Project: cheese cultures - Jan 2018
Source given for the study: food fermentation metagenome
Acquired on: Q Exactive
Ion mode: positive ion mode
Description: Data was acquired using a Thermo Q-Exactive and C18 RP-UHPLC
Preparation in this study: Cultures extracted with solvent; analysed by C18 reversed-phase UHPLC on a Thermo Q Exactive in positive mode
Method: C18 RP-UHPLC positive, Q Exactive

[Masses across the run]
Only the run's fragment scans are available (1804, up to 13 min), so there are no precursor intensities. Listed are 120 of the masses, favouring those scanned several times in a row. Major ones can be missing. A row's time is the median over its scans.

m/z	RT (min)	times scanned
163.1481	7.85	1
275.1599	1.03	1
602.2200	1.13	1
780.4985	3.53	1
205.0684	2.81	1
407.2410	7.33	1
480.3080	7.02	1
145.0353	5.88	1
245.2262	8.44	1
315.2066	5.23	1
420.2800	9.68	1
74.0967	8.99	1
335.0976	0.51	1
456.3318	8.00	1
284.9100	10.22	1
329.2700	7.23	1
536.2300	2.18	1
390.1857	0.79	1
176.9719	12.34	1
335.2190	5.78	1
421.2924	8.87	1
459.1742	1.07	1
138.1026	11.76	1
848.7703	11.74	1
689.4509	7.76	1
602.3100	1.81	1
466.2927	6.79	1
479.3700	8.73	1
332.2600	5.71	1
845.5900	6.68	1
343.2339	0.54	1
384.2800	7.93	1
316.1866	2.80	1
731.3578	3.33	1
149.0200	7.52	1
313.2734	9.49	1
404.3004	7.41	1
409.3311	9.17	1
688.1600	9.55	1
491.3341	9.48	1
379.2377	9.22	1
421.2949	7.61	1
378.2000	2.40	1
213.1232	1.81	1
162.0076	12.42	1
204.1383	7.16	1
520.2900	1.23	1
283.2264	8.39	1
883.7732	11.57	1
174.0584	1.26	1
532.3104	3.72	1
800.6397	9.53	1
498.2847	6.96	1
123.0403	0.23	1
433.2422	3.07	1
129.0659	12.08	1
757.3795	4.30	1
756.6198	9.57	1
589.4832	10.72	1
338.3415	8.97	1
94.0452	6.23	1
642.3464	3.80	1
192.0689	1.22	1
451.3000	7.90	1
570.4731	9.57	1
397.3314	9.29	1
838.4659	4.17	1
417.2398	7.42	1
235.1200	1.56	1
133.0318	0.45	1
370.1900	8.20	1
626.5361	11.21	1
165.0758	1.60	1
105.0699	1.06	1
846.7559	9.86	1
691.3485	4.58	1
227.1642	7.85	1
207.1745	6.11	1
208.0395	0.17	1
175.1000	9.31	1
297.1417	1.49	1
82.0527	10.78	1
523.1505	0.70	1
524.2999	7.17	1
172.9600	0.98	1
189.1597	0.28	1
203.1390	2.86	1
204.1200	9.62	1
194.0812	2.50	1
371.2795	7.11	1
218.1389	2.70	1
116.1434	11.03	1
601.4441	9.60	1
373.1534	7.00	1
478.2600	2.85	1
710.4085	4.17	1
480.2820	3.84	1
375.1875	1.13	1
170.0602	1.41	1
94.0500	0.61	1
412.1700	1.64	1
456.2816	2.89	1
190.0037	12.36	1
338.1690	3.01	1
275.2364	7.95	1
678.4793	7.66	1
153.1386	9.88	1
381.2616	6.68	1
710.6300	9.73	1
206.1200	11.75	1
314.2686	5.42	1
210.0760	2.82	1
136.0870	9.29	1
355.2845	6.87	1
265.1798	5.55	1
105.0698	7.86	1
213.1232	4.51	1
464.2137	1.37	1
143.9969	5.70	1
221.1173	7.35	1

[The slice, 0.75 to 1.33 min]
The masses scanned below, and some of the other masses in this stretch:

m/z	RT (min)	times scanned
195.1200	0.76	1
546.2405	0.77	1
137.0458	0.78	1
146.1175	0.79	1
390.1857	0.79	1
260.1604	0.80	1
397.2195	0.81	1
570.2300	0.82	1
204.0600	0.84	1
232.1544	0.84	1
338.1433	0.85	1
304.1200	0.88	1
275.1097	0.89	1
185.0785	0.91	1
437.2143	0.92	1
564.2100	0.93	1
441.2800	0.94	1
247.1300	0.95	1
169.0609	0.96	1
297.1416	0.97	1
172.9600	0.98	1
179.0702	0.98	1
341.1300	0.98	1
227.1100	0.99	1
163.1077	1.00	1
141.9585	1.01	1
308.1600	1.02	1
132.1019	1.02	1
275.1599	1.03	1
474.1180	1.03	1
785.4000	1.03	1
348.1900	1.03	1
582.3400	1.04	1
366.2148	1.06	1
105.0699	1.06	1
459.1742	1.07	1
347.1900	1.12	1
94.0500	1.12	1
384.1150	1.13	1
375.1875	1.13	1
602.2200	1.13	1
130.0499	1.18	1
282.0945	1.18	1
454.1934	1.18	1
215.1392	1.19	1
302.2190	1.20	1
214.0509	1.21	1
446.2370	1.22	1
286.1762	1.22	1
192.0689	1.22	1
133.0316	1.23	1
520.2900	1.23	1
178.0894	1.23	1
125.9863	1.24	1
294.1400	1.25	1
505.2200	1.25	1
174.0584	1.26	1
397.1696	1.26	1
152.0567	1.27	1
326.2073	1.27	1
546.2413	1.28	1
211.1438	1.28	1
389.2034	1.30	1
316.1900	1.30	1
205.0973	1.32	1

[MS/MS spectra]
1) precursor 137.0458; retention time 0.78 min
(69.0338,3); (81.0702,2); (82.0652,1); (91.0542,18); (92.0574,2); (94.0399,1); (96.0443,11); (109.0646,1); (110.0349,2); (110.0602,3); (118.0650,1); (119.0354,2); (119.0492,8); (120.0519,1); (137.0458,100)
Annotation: Ion C5H5N4O+, likely [M+H]+ of C5H4N4O; structure open.

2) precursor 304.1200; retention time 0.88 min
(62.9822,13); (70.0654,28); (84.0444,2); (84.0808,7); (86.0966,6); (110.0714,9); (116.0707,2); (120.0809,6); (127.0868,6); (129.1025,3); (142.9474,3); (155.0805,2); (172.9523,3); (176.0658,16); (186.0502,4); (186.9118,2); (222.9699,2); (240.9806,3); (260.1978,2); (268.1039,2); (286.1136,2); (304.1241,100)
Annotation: Low-mass fragments fit 120.0809 C8H10N+, 116.0707 C5H10NO2+, 110.0714 C5H8N3+, 86.0966 C5H12N+, 84.0808 C5H10N+, 84.0444 C4H6NO+, 70.0654 C4H8N+.

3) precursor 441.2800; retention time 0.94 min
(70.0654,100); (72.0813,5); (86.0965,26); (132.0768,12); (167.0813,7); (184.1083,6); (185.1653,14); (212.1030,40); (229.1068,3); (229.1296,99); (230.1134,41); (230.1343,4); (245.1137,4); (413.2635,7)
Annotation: Low-mass fragments fit 167.0813 C8H11N2O2+, 86.0965 C5H12N+, 72.0813 C4H10N+, 70.0654 C4H8N+.

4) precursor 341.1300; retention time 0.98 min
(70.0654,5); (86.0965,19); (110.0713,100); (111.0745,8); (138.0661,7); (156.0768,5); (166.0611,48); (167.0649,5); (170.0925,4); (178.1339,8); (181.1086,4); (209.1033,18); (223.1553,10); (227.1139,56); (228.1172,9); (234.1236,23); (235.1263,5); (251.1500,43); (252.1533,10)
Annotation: Low-mass fragments fit 138.0661 C6H8N3O+, 110.0713 C5H8N3+, 86.0965 C5H12N+, 70.0654 C4H8N+.

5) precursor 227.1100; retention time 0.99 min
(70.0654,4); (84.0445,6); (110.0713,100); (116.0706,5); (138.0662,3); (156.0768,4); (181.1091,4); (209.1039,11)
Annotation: Low-mass fragments fit 84.0445 C4H6NO+.

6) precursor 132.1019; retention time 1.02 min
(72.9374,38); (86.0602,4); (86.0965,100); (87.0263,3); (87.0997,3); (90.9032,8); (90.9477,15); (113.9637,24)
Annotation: Ion C6H14NO2+, likely [M+H]+ of C6H13NO2; structure open. Class: Carboxylic acids and derivatives.
Structure candidates for C6H13NO2 [M+H]+, most likely first:
Leucine, CC(C)CC(N)C(=O)O: 0.16
Isoleucine, CCC(C)C(N)C(=O)O: 0.06
something else: 0.78
Peaks:
86.0965 C5H12N+ loss of CH2O2

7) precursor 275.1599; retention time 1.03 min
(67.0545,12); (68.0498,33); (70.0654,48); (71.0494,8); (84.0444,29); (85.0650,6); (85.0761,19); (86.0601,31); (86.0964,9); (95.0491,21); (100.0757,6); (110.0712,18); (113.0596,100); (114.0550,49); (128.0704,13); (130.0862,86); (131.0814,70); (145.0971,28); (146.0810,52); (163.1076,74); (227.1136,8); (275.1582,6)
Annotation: Ion C12H23N2O5+, likely [M+H]+ of C12H22N2O5; structure open. Class: Carboxylic acids and derivatives.
Structure candidates for C12H22N2O5 [M+H]+, most likely first:
COC(=O)C(N)CCCN(O)C(=O)C=C(C)CCO (in silico): 0.19
something else: 0.81
Peaks:
275.1582 C12H23N2O5+ precursor
163.1076 C6H15N2O3+
146.0810 C6H12NO3+
145.0971 C6H13N2O2+
131.0814 C5H11N2O2+
130.0862 C6H12NO2+
128.0704 C6H10NO2+
114.0550 C5H8NO2+
113.0596 C6H9O2+
100.0757 C5H10NO+
95.0491 C6H7O+
86.0964 C5H12N+
86.0601 C4H8NO+
85.0761 C4H9N2+
85.0650 C5H9O+
84.0444 C4H6NO+
71.0494 C4H7O+
70.0654 C4H8N+
68.0498 C4H6N+
67.0545 C5H7+

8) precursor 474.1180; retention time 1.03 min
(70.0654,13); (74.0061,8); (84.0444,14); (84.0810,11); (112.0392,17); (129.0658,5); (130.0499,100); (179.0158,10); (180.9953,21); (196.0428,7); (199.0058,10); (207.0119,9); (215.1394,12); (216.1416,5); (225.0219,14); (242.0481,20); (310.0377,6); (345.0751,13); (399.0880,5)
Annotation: Ion C18H24N3O10S+, likely [M+H]+ of C18H23N3O10S; structure open. Class: Carboxylic acids and derivatives.
Structure candidates for C18H23N3O10S [M+H]+, most likely first:
NC(CCC(=O)NC(CSc1cc(CC(=O)O)cc(O)c1O)C(=O)NCC(=O)O)C(=O)O (in silico): 0.12
NC(CCC(=O)NC(CSc1cc(C(O)C(=O)O)ccc1O)C(=O)NCC(=O)O)C(=O)O (in silico): 0.05
something else: 0.83
Peaks:
345.0751 C13H17N2O7S+
310.0377 C13H12NO6S+
242.0481 C10H12NO4S+
225.0219 C10H9O4S+
215.1394 C10H19N2O3+
207.0119 C10H7O3S+
199.0058 C8H7O4S+
196.0428 C9H10NO2S+
180.9953 C8H5O3S+
179.0158 C9H7O2S+
130.0499 C5H8NO3+
129.0658 C5H9N2O2+
112.0392 C5H6NO2+
84.0810 C5H10N+
84.0444 C4H6NO+
74.0061 C2H4NS+
70.0654 C4H8N+

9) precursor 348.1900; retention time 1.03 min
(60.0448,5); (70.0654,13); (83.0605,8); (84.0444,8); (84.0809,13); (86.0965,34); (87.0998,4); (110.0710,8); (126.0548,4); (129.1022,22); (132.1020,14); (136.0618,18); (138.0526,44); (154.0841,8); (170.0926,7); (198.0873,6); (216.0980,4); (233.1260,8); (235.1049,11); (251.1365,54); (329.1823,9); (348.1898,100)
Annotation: Ion C16H27N3NaO4+, likely [M+Na]+ of C16H27N3O4; structure open.
Structure candidates for C16H27N3O4 [M+Na]+, most likely first:
Ile-Pro-Pro, CCC(C)C(N)C(=O)N1CCCC1C(=O)N1CCCC1C(=O)O: 0.12
Leu-Pro-Pro, CC(C)CC(N)C(=O)N1CCCC1C(=O)N1CCCC1C(=O)O: 0.04
something else: 0.84
Peaks:
348.1898 C16H27N3NaO4+ precursor
251.1365 C11H20N2NaO3+ loss of C5H7NO
235.1049 C10H16N2NaO3+
233.1260 C11H18N2NaO2+
216.0980 C8H14N3O4+
198.0873 C8H12N3O3+
170.0926 C7H12N3O2+
154.0841 C6H13NNaO2+
138.0526 C5H9NNaO2+
132.1020 C6H14NO2+
129.1022 C6H13N2O+
126.0548 C6H8NO2+
110.0710 C5H8N3+
86.0965 C5H12N+
84.0809 C5H10N+
84.0444 C4H6NO+
83.0605 C4H7N2+
70.0654 C4H8N+
60.0448 C2H6NO+

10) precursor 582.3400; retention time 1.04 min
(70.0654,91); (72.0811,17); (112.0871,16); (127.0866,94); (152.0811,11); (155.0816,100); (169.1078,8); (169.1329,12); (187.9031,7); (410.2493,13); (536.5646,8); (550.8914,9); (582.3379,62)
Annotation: Low-mass fragments fit 169.1078 C7H13N4O+, 155.0816 C7H11N2O2+, 127.0866 C6H11N2O+, 112.0871 C5H10N3+, 72.0811 C4H10N+, 70.0654 C4H8N+.

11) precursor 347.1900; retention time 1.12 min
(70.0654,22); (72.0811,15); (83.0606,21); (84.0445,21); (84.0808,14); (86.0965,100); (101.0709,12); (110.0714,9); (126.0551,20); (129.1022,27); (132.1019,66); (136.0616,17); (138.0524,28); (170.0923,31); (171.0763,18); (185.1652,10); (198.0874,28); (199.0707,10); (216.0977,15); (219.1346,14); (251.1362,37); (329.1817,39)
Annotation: Low-mass fragments fit 136.0616 C5H6N5+, 132.1019 C6H14NO2+, 129.1022 C6H13N2O+, 126.0551 C6H8NO2+, 110.0714 C5H8N3+, 101.0709 C4H9N2O+, 86.0965 C5H12N+, 84.0808 C5H10N+, 84.0445 C4H6NO+, 83.0606 C4H7N2+, 72.0811 C4H10N+, 70.0654 C4H8N+.

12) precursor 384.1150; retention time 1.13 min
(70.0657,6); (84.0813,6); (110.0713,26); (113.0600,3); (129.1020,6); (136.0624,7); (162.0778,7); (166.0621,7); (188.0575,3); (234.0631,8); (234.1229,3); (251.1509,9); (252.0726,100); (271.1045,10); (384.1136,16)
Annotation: C14H17N5O8, [M+H]+: S-N6-succinyladenosine or an isomer (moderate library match). O=C(O)CC(Nc1ncnc2c1ncn2C1OC(CO)C(O)C1O)C(=O)O. Belongs to Purine nucleosides.
Peaks:
384.1136 C14H18N5O8+ precursor
252.0726 C9H10N5O4+
188.0575 C8H6N5O+
162.0778 C7H8N5+
136.0624 C5H6N5+

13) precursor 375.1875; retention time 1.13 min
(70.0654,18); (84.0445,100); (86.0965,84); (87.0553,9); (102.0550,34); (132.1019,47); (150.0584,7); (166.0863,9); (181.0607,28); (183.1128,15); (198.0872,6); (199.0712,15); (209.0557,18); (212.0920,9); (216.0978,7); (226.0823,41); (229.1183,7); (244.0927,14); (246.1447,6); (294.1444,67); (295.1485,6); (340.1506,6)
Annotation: Ion C15H27N4O7+, likely [M+H]+ of C15H26N4O7; structure open. Class: Polypeptides.
Peaks:
340.1506 C15H22N3O6+ loss of H2O + NH3
294.1444 C14H20N3O4+
246.1447 C10H20N3O4+
244.0927 C9H14N3O5+
229.1183 C10H17N2O4+
226.0823 C9H12N3O4+
216.0978 C8H14N3O4+
212.0920 C10H14NO4+
199.0712 C8H11N2O4+
198.0872 C8H12N3O3+
183.1128 C9H15N2O2+
181.0607 C8H9N2O3+
166.0863 C9H12NO2+
132.1019 C6H14NO2+
102.0550 C4H8NO2+
87.0553 C3H7N2O+
86.0965 C5H12N+
84.0445 C4H6NO+
70.0654 C4H8N+

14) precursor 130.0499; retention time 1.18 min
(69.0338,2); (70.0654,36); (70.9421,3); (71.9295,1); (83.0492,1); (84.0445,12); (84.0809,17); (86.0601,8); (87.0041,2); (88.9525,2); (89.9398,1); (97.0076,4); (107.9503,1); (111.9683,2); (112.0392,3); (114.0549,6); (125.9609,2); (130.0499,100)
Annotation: Ion formula C5H8NO3+; adduct and structure open.
Structure candidates for C5H9NO4 [M+H-H2O]+, most likely first:
glutamic acid, NC(CCC(=O)O)C(=O)O: 0.11
something else: 0.89
Peaks:
130.0499 C5H8NO3+ precursor
112.0392 C5H6NO2+ loss of H2O
86.0601 C4H8NO+ loss of CO2
84.0445 C4H6NO+ loss of CH2O2
69.0338 C4H5O+ loss of CH3NO2

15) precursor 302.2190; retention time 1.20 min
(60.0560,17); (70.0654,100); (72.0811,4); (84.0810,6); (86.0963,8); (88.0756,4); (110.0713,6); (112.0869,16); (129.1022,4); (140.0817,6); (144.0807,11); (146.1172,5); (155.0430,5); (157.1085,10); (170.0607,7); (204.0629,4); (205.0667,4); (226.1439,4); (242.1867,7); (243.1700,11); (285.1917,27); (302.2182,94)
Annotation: Ion C13H28N5O3+, likely [M+H]+ of C13H27N5O3; structure open. Class: Carboxylic acids and derivatives.
Peaks:
302.2182 C13H28N5O3+ precursor
285.1917 C13H25N4O3+ loss of NH3
243.1700 C12H23N2O3+ loss of CH5N3
242.1867 C12H24N3O2+ loss of CH4N2O
157.1085 C6H13N4O+
146.1172 C7H16NO2+
144.0807 C10H10N+
140.0817 C6H10N3O+
129.1022 C6H13N2O+
112.0869 C5H10N3+
110.0713 C5H8N3+
88.0756 C4H10NO+
86.0963 C5H12N+
84.0810 C5H10N+
72.0811 C4H10N+
70.0654 C4H8N+

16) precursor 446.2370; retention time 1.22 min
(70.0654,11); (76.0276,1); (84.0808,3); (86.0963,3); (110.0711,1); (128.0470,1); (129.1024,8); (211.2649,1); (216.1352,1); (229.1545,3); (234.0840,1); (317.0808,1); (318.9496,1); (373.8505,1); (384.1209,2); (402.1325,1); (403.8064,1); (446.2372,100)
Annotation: Low-mass fragments fit 129.1024 C6H13N2O+, 110.0711 C5H8N3+, 86.0963 C5H12N+, 84.0808 C5H10N+, 70.0654 C4H8N+.

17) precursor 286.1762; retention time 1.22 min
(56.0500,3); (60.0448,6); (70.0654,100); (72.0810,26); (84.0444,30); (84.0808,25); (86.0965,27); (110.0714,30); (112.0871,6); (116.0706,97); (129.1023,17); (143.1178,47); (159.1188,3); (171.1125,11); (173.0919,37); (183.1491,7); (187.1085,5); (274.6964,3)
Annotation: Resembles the [M+H]+ spectrum of H-Gly-Gly-Pro-OH (NCC(=O)NCC(=O)N1CCCC1C(=O)O, m/z 230.1135); the precursor differs by +C4H8. 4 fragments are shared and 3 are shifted. Likely C13H23N3O4, observed as [M+H]+. The formula is firmer than the structure.
Peaks:
183.1491 C10H19N2O+
173.0919 C7H13N2O3+
171.1125 C8H15N2O2+
143.1178 C7H15N2O+
116.0706 C5H10NO2+
70.0654 C4H8N+

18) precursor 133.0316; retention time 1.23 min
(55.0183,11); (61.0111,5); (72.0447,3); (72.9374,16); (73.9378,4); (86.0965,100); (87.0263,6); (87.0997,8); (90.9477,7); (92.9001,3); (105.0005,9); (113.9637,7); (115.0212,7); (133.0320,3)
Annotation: Low-mass fragments fit 55.0183 C3H3O+.

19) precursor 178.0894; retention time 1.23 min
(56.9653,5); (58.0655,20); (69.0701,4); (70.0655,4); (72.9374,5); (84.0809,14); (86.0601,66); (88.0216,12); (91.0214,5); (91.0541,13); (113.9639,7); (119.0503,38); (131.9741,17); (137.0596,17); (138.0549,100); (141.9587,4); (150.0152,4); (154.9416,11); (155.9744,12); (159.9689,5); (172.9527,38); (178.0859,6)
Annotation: Low-mass fragments fit 86.0601 C4H8NO+, 84.0809 C5H10N+, 58.0655 C3H8N+.

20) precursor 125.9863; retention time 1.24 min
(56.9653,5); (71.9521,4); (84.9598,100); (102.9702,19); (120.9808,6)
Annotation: Likely calcium adduct ion: CaC3H4NO2+.

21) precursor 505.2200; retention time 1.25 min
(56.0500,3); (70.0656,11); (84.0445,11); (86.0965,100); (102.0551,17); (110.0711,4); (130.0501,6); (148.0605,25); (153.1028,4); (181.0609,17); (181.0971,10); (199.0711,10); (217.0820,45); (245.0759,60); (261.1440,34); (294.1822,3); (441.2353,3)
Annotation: Low-mass fragments fit 148.0605 C5H10NO4+, 130.0501 C5H8NO3+, 102.0551 C4H8NO2+, 86.0965 C5H12N+, 84.0445 C4H6NO+, 70.0656 C4H8N+.

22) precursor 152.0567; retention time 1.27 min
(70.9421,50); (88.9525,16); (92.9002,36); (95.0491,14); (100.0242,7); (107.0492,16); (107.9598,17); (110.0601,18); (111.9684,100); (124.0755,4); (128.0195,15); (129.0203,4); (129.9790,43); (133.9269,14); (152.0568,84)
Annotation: Likely inorganic or metal-containing ion. A better scan would help confirm this.

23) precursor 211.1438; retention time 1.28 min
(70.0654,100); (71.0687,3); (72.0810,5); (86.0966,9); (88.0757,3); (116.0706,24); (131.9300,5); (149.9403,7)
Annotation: Ion formula C11H19N2O2+; adduct and structure open. Class: Carboxylic acids and derivatives.
Peaks:
116.0706 C5H10NO2+ loss of C6H9N
86.0966 C5H12N+
72.0810 C4H10N+
70.0654 C4H8N+

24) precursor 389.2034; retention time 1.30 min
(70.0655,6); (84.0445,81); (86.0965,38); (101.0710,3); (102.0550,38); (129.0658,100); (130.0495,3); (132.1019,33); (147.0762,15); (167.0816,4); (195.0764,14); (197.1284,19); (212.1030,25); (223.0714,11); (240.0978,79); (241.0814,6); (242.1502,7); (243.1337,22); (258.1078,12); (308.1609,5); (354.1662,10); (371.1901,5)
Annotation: Ion C16H29N4O7+, likely [M+H]+ of C16H28N4O7; structure open.
Peaks:
354.1662 C16H24N3O6+ loss of H2O + NH3
308.1609 C15H22N3O4+
258.1078 C10H16N3O5+
243.1337 C11H19N2O4+
242.1502 C11H20N3O3+
241.0814 C10H13N2O5+
240.0978 C10H14N3O4+
212.1030 C9H14N3O3+
197.1284 C10H17N2O2+
195.0764 C9H11N2O3+
147.0762 C5H11N2O3+
132.1019 C6H14NO2+
129.0658 C5H9N2O2+
102.0550 C4H8NO2+
86.0965 C5H12N+
84.0445 C4H6NO+
70.0655 C4H8N+

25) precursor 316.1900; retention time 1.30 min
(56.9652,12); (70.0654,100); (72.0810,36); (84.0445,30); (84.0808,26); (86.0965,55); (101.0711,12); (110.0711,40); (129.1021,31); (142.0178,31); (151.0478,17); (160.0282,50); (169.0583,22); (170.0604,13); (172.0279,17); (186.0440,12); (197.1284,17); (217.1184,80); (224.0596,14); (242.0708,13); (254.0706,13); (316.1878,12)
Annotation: Low-mass fragments fit 129.1021 C6H13N2O+, 110.0711 C5H8N3+, 101.0711 C4H9N2O+, 86.0965 C5H12N+, 84.0808 C5H10N+, 84.0445 C4H6NO+, 72.0810 C4H10N+, 70.0654 C4H8N+.

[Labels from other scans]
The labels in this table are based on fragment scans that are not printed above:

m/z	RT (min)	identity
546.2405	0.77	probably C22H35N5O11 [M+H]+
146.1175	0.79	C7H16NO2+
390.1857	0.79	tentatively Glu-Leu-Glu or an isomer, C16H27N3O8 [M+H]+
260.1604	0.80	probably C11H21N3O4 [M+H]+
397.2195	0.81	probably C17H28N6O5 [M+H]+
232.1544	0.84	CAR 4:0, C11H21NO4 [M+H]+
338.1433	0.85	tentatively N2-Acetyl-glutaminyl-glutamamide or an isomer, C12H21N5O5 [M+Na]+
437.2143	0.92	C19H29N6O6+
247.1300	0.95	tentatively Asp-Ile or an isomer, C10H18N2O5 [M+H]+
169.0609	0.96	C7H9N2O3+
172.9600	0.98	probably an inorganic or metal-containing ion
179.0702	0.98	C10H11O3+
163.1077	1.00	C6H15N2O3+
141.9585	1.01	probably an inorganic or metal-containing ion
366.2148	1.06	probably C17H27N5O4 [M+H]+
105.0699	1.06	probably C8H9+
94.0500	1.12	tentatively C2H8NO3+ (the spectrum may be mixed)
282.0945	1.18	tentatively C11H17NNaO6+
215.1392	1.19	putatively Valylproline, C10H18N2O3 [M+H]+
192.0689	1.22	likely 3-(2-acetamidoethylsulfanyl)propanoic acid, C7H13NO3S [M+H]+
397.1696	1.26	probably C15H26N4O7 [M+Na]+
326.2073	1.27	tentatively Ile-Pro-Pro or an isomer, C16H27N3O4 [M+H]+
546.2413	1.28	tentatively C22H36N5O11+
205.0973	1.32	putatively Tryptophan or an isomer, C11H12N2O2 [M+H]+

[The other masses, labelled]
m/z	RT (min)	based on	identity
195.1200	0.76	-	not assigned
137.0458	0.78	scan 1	probably C5H4N4O [M+H]+
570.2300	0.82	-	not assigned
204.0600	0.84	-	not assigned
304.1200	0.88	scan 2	not assigned
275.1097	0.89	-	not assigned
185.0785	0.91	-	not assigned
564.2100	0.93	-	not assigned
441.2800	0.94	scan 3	not assigned
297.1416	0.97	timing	probably [M+Na]+ of the molecule that gives 275.1599 (C12H22N2O5)
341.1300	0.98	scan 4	not assigned
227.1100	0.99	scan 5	not assigned
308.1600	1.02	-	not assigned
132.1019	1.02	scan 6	probably C6H13NO2 [M+H]+
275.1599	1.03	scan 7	probably C12H22N2O5 [M+H]+
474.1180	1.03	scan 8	probably C18H23N3O10S [M+H]+
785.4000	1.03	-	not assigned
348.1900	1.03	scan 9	probably C16H27N3O4 [M+Na]+
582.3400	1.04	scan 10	not assigned
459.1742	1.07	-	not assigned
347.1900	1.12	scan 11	not assigned
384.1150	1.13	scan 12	tentatively S-N6-succinyladenosine or an isomer, C14H17N5O8 [M+H]+
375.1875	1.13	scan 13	probably C15H26N4O7 [M+H]+
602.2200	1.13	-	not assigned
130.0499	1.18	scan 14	C5H8NO3+
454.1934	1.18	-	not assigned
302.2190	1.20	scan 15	probably C13H27N5O3 [M+H]+
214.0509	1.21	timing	probably [M+Na]+ of the molecule that gives 192.0689 (likely 3-(2-acetamidoethylsulfanyl)propanoic acid)
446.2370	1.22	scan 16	not assigned
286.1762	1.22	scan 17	probably C13H23N3O4 [M+H]+
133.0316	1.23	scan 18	not assigned
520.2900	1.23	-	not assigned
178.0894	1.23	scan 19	not assigned
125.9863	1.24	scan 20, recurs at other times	probably a calcium adduct ion (perhaps background, or a peak's tail)
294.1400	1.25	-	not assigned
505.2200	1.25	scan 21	not assigned
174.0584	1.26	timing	probably [M+H-H2O]+ of the molecule that gives 192.0689 (likely 3-(2-acetamidoethylsulfanyl)propanoic acid)
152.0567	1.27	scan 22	probably an inorganic or metal-containing ion
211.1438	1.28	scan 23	C11H19N2O2+
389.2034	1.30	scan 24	probably C16H28N4O7 [M+H]+
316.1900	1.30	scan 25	not assigned

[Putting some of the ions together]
- At 1.03 min, 2 masses probably come from one molecule, C12H22N2O5: 275.1599 [M+H]+ and 297.1416 [M+Na]+.
- At 1.22 min, 3 masses probably come from one molecule, likely 3-(2-acetamidoethylsulfanyl)propanoic acid (C7H13NO3S): 192.0689 [M+H]+, 214.0509 [M+Na]+ and 174.0584 [M+H-H2O]+.